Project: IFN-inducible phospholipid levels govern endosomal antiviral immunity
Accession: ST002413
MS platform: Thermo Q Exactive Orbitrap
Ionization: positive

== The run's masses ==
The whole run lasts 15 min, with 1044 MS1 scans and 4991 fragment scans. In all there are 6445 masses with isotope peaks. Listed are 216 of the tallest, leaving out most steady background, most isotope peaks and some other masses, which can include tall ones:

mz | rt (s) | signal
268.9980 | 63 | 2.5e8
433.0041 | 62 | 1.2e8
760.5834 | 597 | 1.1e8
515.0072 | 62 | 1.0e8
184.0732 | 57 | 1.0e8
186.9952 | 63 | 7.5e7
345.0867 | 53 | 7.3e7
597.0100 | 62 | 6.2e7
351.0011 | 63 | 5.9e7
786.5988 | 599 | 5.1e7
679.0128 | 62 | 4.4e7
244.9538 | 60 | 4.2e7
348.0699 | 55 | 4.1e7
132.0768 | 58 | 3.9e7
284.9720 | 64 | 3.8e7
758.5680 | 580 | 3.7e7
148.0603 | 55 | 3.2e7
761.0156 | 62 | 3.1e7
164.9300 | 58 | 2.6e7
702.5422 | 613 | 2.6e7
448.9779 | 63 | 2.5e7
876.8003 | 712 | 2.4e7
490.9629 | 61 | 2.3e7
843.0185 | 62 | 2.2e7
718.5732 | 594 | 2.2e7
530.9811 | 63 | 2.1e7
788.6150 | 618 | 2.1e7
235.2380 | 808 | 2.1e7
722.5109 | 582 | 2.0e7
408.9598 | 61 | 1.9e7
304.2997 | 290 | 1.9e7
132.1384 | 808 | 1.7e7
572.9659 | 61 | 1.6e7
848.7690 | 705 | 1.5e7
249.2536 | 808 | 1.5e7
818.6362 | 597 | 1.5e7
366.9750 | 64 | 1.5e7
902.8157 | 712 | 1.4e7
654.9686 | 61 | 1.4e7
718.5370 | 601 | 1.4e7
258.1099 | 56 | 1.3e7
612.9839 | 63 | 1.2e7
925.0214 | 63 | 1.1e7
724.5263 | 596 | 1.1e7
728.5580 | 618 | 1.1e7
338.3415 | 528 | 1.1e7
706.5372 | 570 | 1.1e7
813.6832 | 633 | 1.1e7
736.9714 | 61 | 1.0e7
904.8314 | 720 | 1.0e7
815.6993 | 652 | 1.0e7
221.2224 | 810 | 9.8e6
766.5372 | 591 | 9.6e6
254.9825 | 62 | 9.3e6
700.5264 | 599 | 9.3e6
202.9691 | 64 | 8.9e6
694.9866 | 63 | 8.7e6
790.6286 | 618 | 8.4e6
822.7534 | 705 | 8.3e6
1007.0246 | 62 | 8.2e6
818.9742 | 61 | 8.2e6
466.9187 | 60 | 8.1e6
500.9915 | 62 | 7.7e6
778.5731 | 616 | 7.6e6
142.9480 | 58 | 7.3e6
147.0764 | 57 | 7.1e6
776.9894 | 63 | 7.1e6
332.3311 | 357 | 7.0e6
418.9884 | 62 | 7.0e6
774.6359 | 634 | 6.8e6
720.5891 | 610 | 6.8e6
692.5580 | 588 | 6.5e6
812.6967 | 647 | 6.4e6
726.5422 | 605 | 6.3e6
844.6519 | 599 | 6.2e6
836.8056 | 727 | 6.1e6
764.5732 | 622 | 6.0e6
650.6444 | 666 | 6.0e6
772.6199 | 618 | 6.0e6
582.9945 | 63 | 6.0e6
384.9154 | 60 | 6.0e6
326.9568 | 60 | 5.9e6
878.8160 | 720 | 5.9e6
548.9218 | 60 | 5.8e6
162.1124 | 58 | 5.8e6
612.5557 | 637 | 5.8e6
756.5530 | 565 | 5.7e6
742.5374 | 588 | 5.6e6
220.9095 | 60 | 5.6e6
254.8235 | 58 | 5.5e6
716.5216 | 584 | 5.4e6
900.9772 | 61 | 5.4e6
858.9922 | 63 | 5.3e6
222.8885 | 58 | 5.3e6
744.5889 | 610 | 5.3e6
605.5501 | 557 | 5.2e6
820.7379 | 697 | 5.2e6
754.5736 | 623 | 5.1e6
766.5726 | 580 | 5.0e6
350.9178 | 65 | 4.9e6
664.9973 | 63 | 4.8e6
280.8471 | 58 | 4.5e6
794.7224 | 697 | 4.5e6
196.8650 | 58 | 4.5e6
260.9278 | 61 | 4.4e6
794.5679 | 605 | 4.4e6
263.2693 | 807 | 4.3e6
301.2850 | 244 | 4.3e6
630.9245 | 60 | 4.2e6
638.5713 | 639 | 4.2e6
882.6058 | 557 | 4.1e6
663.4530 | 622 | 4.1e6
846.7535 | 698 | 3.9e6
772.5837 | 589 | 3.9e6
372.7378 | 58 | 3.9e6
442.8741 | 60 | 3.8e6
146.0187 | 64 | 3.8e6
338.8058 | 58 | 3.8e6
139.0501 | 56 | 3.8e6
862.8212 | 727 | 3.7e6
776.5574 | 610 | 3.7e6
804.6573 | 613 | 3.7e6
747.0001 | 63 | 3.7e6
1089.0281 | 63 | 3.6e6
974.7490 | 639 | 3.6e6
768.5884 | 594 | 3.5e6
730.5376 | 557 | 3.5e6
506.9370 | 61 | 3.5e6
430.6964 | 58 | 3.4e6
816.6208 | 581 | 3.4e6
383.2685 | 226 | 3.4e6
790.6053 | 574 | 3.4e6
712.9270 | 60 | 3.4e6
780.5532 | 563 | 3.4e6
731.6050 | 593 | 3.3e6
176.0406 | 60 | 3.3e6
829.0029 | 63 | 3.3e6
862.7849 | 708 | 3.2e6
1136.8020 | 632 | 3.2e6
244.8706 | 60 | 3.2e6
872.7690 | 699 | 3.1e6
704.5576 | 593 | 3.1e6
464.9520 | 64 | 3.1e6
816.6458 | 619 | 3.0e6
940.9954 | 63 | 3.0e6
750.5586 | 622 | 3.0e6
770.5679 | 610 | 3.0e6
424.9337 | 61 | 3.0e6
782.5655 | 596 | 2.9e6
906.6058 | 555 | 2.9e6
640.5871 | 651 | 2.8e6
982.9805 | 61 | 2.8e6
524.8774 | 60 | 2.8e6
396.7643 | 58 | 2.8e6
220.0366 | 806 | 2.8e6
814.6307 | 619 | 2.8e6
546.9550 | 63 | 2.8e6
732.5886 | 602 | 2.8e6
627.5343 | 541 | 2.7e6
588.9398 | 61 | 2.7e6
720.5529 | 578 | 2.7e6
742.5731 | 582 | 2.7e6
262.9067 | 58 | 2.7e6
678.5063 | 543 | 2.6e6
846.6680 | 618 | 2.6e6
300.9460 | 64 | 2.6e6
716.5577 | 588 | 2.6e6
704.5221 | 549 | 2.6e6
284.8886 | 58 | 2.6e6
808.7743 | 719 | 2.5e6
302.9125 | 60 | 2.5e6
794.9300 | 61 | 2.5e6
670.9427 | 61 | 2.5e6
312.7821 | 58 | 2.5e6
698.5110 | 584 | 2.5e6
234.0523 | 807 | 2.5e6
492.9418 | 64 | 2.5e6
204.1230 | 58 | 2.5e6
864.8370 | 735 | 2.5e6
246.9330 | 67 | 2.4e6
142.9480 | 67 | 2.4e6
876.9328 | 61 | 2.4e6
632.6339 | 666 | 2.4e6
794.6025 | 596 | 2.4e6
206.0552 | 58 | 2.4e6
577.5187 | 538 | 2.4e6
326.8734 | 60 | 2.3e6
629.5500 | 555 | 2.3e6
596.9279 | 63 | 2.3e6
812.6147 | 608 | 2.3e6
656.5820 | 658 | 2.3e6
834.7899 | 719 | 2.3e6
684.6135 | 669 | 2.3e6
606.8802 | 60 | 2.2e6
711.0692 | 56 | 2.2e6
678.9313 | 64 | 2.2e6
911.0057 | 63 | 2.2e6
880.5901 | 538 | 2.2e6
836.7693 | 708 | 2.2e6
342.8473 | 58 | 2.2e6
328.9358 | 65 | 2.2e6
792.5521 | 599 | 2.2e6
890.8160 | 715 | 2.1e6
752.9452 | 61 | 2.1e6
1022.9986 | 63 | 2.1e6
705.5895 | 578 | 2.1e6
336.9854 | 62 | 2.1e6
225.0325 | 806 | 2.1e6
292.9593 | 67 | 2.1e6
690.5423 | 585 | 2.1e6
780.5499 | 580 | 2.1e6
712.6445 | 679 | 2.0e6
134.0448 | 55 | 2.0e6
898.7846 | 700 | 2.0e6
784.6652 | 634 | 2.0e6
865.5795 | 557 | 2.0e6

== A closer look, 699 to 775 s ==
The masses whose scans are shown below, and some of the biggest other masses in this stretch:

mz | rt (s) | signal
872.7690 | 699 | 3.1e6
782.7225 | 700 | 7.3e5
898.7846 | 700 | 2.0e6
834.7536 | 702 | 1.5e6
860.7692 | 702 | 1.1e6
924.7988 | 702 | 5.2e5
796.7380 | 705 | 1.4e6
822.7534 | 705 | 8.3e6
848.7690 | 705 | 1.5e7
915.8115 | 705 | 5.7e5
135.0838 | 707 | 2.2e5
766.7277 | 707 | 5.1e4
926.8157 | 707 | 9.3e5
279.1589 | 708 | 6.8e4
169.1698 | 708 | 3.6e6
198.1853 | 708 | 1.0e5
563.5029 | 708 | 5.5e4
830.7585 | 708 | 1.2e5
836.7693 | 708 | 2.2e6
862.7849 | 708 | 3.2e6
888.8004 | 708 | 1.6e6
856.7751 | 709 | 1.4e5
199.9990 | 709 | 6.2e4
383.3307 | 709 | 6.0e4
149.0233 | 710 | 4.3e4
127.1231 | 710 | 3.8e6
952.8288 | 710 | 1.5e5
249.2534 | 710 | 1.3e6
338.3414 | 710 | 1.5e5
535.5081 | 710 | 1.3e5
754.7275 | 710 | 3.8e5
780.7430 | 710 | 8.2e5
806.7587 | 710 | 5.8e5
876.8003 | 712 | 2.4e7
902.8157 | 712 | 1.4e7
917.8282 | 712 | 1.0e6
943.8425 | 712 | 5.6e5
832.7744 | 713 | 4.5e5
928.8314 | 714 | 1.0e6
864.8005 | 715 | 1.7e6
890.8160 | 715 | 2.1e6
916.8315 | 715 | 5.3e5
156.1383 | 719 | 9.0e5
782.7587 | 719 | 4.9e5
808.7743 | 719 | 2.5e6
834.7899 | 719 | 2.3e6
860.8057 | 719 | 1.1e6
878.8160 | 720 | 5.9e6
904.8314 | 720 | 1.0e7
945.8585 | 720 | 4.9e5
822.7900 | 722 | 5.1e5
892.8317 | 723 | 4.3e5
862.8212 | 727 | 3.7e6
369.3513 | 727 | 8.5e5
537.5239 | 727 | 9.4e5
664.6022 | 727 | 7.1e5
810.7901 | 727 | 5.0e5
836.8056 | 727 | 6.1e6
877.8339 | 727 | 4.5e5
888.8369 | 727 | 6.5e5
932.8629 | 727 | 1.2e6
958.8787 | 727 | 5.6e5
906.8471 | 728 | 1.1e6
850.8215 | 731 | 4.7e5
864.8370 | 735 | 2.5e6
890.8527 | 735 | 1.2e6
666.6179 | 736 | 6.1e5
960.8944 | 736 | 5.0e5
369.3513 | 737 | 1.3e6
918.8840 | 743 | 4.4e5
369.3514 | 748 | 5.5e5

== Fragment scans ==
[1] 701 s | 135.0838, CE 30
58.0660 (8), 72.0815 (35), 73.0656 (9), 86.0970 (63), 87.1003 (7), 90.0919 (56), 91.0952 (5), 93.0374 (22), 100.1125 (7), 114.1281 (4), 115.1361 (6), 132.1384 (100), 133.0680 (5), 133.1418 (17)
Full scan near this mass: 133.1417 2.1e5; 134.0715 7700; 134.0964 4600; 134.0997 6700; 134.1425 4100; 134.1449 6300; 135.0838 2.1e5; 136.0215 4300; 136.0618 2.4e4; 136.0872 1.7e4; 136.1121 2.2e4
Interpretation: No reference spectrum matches. Formula: undetermined. Precursor loses C3H6 to 93.0374. Low-mass fragments fit 73.0656 C4H9O+, 72.0815 C4H10N+.

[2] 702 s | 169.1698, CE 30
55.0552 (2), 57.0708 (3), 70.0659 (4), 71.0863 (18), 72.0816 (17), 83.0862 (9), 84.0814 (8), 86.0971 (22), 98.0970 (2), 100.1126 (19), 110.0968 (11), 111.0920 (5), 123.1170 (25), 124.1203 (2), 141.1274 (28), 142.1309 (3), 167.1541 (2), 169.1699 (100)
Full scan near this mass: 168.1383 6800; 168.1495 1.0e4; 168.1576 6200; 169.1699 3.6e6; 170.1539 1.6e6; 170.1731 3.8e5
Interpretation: Best ion formula, uncertain: C10H21N2+.
Peaks:
169.1699 C10H21N2+ precursor
123.1170 C9H15+
111.0920 C6H11N2+
110.0968 C7H12N+
100.1126 C6H14N+
98.0970 C6H12N+
86.0971 C5H12N+
84.0814 C5H10N+
83.0862 C6H11+
72.0816 C4H10N+
71.0863 C5H11+
70.0659 C4H8N+
57.0708 C4H9+
55.0552 C4H7+

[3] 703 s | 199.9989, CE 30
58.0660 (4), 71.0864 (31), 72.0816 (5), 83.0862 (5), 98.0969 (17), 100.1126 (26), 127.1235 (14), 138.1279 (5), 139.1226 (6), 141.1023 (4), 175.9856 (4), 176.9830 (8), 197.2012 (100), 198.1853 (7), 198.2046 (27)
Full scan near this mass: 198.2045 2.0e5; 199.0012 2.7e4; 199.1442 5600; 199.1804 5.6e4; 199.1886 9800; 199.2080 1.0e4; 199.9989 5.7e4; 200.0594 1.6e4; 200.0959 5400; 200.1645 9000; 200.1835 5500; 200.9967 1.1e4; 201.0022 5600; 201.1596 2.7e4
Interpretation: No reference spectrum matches. Formula: undetermined. The spectrum may be mixed.

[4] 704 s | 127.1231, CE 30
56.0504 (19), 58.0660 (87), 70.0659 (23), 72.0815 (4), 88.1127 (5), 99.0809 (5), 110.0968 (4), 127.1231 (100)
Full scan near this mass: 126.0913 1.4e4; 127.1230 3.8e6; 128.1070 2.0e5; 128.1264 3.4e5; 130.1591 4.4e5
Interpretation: Ion C7H15N2+, likely [M+H]+ of C7H14N2; structure open.
Peaks:
127.1231 C7H15N2+ precursor
110.0968 C7H12N+
88.1127 C5H14N+
72.0815 C4H10N+
70.0659 C4H8N+
58.0660 C3H8N+
56.0504 C3H6N+

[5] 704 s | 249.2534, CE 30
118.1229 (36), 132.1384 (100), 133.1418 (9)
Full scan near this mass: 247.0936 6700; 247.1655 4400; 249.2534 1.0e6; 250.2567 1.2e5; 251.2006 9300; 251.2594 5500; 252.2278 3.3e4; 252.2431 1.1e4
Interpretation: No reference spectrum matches. Formula: undetermined. Low-mass fragments fit 132.1384 C7H18NO+, 118.1229 C6H16NO+.

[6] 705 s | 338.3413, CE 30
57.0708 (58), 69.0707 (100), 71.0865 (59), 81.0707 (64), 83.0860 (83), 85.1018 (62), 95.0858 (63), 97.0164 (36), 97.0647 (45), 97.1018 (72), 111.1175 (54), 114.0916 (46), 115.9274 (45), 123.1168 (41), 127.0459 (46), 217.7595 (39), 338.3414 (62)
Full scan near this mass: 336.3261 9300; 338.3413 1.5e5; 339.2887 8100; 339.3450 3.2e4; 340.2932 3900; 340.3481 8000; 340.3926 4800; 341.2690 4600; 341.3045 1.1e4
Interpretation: Likely the lipid FA 22:1 amide (C22H43NO, [M+H]+).
Peaks:
338.3414 C22H44NO+ precursor
123.1168 C9H15+
114.0916 C6H12NO+
111.1175 C8H15+
97.1018 C7H13+
97.0647 C6H9O+
95.0858 C7H11+
85.1018 C6H13+
83.0860 C6H11+
81.0707 C6H9+
71.0865 C5H11+
69.0707 C5H9+
57.0708 C4H9+

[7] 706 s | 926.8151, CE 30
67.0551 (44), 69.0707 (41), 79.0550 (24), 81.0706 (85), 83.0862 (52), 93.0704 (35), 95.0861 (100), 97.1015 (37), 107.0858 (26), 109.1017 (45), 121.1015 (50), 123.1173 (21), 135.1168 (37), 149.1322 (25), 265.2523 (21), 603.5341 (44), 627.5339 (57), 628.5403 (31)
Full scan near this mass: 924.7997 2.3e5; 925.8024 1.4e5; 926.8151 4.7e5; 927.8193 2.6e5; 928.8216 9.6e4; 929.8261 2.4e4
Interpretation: [M+NH4]+ of TG 56:5, C59H104O6 (rule-based lipid annotation). Only the total of carbons and double bonds is known.
Peaks:
149.1322 C11H17+
135.1168 C10H15+
123.1173 C9H15+
121.1015 C9H13+
109.1017 C8H13+
107.0858 C8H11+
97.1015 C7H13+
95.0861 C7H11+
93.0704 C7H9+
83.0862 C6H11+
81.0706 C6H9+
79.0550 C6H7+
69.0707 C5H9+
67.0551 C5H7+

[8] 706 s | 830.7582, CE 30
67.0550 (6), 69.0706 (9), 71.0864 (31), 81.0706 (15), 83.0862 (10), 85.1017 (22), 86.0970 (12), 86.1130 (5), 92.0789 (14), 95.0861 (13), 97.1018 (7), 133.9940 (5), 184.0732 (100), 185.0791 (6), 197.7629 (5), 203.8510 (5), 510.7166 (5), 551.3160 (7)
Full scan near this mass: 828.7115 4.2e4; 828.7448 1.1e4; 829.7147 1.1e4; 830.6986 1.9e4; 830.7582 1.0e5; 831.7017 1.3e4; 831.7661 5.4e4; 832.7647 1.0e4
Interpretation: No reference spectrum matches. Formula: undetermined. Low-mass fragments fit 97.1018 C7H13+, 95.0861 C7H11+, 86.0970 C5H12N+, 85.1017 C6H13+, 83.0862 C6H11+, 81.0706 C6H9+, 71.0864 C5H11+, 69.0706 C5H9+, 67.0550 C5H7+.

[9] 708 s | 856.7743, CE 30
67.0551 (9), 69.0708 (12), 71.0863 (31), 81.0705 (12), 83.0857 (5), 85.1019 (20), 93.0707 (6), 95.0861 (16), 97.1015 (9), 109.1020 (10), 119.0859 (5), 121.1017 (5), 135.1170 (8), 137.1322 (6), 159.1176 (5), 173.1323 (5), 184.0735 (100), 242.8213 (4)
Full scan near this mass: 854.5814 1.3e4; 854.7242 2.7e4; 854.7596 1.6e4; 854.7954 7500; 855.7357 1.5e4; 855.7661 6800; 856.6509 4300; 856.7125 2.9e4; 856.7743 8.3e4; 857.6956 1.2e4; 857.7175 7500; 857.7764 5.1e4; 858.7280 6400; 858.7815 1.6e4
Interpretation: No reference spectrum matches. Formula: undetermined. Low-mass fragments fit 135.1170 C10H15+, 121.1017 C9H13+, 109.1020 C8H13+, 97.1015 C7H13+, 95.0861 C7H11+, 93.0707 C7H9+, 85.1019 C6H13+, 81.0705 C6H9+, 71.0863 C5H11+.

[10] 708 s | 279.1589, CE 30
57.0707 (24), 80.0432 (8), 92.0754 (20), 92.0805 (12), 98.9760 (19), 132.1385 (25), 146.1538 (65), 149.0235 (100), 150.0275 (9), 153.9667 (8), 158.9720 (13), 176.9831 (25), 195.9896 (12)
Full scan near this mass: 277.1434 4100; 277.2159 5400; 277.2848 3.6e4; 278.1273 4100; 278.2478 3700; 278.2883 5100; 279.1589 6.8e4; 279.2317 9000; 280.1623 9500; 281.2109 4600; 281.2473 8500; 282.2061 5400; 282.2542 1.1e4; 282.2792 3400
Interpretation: Tentatively Dibutyl phthalate, CCCCOC(=O)c1ccccc1C(=O)OCCCC or a related isomer (C16H22O4, [M+H]+). Some main peaks are unassigned, so the spectrum may be mixed.

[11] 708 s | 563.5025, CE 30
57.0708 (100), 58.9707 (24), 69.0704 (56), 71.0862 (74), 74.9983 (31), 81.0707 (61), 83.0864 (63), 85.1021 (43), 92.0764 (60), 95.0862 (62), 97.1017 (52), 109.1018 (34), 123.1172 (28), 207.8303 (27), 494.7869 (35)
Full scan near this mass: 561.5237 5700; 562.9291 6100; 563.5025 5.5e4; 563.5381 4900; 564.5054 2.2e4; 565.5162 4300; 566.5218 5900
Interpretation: Ion C36H67O4+, likely [M+H-H2O]+ of C36H68O5; structure open.
Peaks:
123.1172 C9H15+
109.1018 C8H13+
97.1017 C7H13+
95.0862 C7H11+
85.1021 C6H13+
83.0864 C6H11+
81.0707 C6H9+
71.0862 C5H11+
69.0704 C5H9+
57.0708 C4H9+

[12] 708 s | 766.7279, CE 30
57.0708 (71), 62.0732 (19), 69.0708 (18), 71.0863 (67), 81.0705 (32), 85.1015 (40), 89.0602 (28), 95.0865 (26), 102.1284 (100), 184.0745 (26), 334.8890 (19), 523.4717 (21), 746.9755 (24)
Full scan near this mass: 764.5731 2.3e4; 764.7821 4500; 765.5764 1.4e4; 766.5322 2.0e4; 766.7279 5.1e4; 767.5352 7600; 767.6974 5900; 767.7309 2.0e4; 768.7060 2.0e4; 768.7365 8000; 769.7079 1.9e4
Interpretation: Best ion formula, uncertain: C48H96NO5+.
Peaks:
95.0865 C7H11+
85.1015 C6H13+
81.0705 C6H9+
71.0863 C5H11+
69.0708 C5H9+
57.0708 C4H9+

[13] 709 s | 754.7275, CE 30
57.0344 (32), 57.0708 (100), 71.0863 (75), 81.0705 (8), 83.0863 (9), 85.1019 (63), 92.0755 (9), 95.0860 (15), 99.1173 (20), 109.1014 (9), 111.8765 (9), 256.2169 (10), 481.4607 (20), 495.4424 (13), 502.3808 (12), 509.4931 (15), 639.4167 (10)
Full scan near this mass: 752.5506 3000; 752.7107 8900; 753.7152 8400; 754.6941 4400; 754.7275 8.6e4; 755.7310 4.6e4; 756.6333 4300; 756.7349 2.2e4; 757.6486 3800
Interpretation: Ion C47H96NO5+, likely [M+NH4]+ of C47H92O5; structure open. Likely class: Glycerolipids.
Peaks:
109.1014 C8H13+
99.1173 C7H15+
95.0860 C7H11+
85.1019 C6H13+
83.0863 C6H11+
81.0705 C6H9+
71.0863 C5H11+
57.0708 C4H9+
57.0344 C3H5O+

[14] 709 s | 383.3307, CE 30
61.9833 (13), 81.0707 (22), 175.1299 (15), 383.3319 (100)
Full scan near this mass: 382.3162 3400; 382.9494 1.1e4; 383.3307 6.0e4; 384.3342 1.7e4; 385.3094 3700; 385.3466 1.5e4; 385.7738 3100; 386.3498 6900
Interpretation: Best ion formula, uncertain: C27H43O+.

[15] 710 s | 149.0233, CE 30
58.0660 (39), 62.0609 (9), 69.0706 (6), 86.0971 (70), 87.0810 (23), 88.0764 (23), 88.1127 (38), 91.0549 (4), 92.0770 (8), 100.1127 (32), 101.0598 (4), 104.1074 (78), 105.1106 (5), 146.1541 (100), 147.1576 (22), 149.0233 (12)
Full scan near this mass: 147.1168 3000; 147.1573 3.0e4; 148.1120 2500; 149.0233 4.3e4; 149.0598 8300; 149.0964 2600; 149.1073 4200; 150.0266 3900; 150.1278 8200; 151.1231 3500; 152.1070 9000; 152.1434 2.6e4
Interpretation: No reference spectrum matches. Formula: undetermined.

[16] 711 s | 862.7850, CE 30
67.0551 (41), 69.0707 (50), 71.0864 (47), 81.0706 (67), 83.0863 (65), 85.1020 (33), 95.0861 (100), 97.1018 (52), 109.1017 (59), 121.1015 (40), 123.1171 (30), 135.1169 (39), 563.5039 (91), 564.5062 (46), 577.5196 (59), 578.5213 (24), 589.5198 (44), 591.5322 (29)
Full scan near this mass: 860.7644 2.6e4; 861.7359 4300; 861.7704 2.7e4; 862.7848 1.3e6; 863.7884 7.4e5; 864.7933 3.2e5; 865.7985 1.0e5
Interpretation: Composition C54H104NO6+; not identified further. Likely class: Glycerolipids.
Peaks:
589.5198 C38H69O4+
577.5196 C37H69O4+
563.5039 C36H67O4+
135.1169 C10H15+
123.1171 C9H15+
121.1015 C9H13+
109.1017 C8H13+
97.1018 C7H13+
95.0861 C7H11+
85.1020 C6H13+
83.0863 C6H11+
81.0706 C6H9+
71.0864 C5H11+
69.0707 C5H9+
67.0551 C5H7+

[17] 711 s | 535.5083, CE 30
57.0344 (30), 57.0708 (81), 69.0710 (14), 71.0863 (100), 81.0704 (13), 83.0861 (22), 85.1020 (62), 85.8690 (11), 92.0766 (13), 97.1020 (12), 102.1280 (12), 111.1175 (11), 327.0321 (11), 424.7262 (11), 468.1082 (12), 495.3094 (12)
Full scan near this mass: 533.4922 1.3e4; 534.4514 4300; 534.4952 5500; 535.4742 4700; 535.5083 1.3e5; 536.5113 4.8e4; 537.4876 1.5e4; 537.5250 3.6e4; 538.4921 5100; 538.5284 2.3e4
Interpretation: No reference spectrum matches. Formula: undetermined. Low-mass fragments fit 111.1175 C8H15+, 102.1280 C6H16N+, 97.1020 C7H13+, 85.1020 C6H13+, 83.0861 C6H11+, 81.0704 C6H9+, 71.0863 C5H11+.

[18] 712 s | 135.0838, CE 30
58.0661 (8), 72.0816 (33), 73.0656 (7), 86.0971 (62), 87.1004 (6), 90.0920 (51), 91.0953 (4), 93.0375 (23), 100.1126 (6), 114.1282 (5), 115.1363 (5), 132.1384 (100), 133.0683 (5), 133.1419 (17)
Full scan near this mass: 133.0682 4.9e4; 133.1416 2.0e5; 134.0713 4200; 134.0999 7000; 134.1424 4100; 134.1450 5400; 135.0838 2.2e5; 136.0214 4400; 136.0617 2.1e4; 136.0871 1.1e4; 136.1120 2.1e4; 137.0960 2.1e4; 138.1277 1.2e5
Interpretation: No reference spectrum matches. Formula: undetermined. Precursor loses C3H6 to 93.0375. Low-mass fragments fit 73.0656 C4H9O+, 72.0816 C4H10N+.

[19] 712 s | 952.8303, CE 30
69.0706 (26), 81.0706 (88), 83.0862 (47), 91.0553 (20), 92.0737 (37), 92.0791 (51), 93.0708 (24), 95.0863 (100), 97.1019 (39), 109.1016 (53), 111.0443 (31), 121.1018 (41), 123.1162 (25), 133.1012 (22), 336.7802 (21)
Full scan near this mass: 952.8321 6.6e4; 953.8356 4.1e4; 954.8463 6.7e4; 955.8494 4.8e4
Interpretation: Ion C61H110NO6+, likely [M+NH4]+ of C61H106O6; structure open. Likely class: Glycerolipids.
Peaks:
133.1012 C10H13+
121.1018 C9H13+
111.0443 C6H7O2+
109.1016 C8H13+
97.1019 C7H13+
95.0863 C7H11+
93.0708 C7H9+
91.0553 C7H7+
83.0862 C6H11+
81.0706 C6H9+
69.0706 C5H9+

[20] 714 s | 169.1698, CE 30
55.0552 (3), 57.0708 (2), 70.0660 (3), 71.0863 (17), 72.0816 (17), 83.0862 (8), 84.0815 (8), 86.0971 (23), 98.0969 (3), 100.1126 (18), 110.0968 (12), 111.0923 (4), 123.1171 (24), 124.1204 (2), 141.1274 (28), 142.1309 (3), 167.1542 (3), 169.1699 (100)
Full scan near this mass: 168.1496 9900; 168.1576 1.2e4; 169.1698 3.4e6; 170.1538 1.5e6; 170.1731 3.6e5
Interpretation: Best ion formula, uncertain: C10H21N2+.
Peaks:
169.1699 C10H21N2+ precursor
123.1171 C9H15+
111.0923 C6H11N2+
110.0968 C7H12N+
100.1126 C6H14N+
98.0969 C6H12N+
86.0971 C5H12N+
84.0815 C5H10N+
83.0862 C6H11+
72.0816 C4H10N+
71.0863 C5H11+
70.0660 C4H8N+
57.0708 C4H9+
55.0552 C4H7+

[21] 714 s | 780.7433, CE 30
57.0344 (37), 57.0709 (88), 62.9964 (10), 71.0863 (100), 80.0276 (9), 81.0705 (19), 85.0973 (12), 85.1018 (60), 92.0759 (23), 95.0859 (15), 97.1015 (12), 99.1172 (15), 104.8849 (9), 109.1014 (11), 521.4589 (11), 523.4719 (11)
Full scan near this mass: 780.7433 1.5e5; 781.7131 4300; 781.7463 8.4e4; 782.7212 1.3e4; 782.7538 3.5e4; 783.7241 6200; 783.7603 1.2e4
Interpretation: Ion C49H98NO5+, likely [M+NH4]+ of C49H94O5; structure open.
Peaks:
109.1014 C8H13+
99.1172 C7H15+
97.1015 C7H13+
95.0859 C7H11+
85.1018 C6H13+
81.0705 C6H9+
71.0863 C5H11+
57.0709 C4H9+
57.0344 C3H5O+

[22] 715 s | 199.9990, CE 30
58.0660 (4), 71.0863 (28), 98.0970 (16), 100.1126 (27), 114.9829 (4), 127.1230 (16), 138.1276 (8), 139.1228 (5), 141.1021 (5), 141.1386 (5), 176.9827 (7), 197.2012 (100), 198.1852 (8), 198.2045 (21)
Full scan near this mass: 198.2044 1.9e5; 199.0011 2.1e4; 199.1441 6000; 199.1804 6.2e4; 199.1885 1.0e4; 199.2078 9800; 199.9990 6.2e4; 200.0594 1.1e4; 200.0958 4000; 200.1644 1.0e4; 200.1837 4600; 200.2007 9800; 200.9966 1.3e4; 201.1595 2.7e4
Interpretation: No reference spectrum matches. Formula: undetermined.

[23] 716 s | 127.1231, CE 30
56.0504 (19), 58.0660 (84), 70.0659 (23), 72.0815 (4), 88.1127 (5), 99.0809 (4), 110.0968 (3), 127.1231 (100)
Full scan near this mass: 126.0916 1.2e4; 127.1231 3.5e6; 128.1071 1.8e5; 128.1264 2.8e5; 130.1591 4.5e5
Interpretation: Ion C7H15N2+, likely [M+H]+ of C7H14N2; structure open.
Peaks:
127.1231 C7H15N2+ precursor
110.0968 C7H12N+
88.1127 C5H14N+
72.0815 C4H10N+
70.0659 C4H8N+
58.0660 C3H8N+
56.0504 C3H6N+

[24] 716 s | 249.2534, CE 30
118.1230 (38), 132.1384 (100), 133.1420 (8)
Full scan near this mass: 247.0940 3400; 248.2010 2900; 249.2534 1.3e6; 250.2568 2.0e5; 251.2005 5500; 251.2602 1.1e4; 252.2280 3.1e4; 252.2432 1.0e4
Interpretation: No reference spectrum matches. Formula: undetermined. Low-mass fragments fit 132.1384 C7H18NO+, 118.1230 C6H16NO+.

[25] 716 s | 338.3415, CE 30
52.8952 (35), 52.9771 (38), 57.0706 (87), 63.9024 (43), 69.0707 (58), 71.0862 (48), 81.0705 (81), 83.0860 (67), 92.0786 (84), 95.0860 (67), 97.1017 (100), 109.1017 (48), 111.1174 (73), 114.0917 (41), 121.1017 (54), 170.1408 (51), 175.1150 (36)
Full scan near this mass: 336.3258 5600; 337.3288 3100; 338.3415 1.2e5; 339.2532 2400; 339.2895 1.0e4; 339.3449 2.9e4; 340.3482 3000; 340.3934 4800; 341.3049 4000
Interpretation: Likely the lipid FA 22:1 amide (C22H43NO, [M+H]+).
Peaks:
121.1017 C9H13+
114.0917 C6H12NO+
111.1174 C8H15+
109.1017 C8H13+
97.1017 C7H13+
95.0860 C7H11+
83.0860 C6H11+
81.0705 C6H9+
71.0862 C5H11+
69.0707 C5H9+
57.0706 C4H9+

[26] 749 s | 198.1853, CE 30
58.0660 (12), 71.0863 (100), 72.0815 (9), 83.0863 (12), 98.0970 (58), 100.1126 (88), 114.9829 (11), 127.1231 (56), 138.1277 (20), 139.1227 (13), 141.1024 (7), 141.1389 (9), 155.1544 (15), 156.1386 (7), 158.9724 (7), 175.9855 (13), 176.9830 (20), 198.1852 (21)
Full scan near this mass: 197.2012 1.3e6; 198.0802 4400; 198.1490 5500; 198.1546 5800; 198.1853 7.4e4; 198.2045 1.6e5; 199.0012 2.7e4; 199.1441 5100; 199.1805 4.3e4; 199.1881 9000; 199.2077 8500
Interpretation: Ion C12H24NO+, likely [M+H]+ of C12H23NO; structure open.
Peaks:
198.1852 C12H24NO+ precursor
156.1386 C9H18NO+
138.1277 C9H16N+
100.1126 C6H14N+
98.0970 C6H12N+
83.0863 C6H11+
72.0815 C4H10N+
71.0863 C5H11+
58.0660 C3H8N+

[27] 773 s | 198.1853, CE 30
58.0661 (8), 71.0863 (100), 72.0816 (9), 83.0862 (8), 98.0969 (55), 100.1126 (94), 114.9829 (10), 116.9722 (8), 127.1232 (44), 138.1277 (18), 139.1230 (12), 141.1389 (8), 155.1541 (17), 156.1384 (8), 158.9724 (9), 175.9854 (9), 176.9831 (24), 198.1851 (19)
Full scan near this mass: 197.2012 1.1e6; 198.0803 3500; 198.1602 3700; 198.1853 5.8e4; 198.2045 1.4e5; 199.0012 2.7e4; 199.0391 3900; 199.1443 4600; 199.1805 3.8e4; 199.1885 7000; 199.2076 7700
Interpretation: Ion C12H24NO+, likely [M+H]+ of C12H23NO; structure open.
Peaks:
198.1851 C12H24NO+ precursor
156.1384 C9H18NO+
138.1277 C9H16N+
100.1126 C6H14N+
98.0969 C6H12N+
83.0862 C6H11+
72.0816 C4H10N+
71.0863 C5H11+
58.0661 C3H8N+

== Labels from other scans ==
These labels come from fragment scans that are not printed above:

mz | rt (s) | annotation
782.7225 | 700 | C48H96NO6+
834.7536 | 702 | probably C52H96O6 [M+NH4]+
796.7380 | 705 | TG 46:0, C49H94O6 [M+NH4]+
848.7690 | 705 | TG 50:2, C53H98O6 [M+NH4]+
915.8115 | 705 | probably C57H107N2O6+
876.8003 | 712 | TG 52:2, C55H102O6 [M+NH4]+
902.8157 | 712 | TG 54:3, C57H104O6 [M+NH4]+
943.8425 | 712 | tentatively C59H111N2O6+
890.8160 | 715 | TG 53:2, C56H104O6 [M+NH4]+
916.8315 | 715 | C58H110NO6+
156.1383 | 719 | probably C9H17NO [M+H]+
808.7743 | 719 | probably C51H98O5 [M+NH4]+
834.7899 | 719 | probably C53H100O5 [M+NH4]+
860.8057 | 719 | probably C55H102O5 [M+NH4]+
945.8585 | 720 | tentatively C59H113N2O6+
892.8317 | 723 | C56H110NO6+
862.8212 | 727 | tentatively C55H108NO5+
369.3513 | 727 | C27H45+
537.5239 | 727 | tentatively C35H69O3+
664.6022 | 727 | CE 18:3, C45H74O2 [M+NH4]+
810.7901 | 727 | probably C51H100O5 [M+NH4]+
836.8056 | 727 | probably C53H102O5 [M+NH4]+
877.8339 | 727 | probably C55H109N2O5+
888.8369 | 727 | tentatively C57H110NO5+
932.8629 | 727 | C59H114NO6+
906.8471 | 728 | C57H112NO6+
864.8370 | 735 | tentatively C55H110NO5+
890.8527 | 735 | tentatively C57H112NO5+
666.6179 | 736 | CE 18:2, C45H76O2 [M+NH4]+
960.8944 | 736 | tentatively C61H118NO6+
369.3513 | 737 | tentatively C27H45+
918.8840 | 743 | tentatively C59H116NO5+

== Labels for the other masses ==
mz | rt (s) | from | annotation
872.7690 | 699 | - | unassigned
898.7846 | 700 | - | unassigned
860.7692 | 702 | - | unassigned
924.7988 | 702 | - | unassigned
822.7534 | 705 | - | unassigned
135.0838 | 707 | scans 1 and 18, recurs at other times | unassigned (perhaps background, or a peak's tail)
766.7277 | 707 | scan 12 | tentatively C48H96NO5+
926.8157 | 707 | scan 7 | TG 56:5, C59H104O6 [M+NH4]+
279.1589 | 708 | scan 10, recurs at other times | tentatively Dibutyl phthalate or an isomer, C16H22O4 [M+H]+ (the spectrum may be mixed), usually a lab contaminant (perhaps background, or a peak's tail)
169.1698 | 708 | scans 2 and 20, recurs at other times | tentatively C10H21N2+ (perhaps background, or a peak's tail)
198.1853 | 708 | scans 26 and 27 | probably C12H23NO [M+H]+
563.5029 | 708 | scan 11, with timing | C36H67O4+, probably an in-source fragment of the molecule that gives 862.7849 (C54H104NO6+)
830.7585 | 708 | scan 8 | unassigned
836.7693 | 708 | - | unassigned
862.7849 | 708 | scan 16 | C54H104NO6+
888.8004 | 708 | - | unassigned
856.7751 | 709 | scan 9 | unassigned
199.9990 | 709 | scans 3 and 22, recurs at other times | unassigned (perhaps background, or a peak's tail)
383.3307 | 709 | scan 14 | tentatively C27H43O+
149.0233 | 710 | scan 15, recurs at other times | unassigned (perhaps background, or a peak's tail)
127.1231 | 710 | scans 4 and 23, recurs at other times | probably C7H14N2 [M+H]+ (perhaps background, or a peak's tail)
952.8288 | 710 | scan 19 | probably C61H106O6 [M+NH4]+
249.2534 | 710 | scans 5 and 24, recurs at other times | unassigned (perhaps background, or a peak's tail)
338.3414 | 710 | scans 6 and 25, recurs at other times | likely FA 22:1 amide, C22H43NO [M+H]+, usually a lab contaminant (perhaps background, or a peak's tail)
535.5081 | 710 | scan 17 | unassigned
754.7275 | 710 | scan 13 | probably C47H92O5 [M+NH4]+
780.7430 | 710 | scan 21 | probably C49H94O5 [M+NH4]+
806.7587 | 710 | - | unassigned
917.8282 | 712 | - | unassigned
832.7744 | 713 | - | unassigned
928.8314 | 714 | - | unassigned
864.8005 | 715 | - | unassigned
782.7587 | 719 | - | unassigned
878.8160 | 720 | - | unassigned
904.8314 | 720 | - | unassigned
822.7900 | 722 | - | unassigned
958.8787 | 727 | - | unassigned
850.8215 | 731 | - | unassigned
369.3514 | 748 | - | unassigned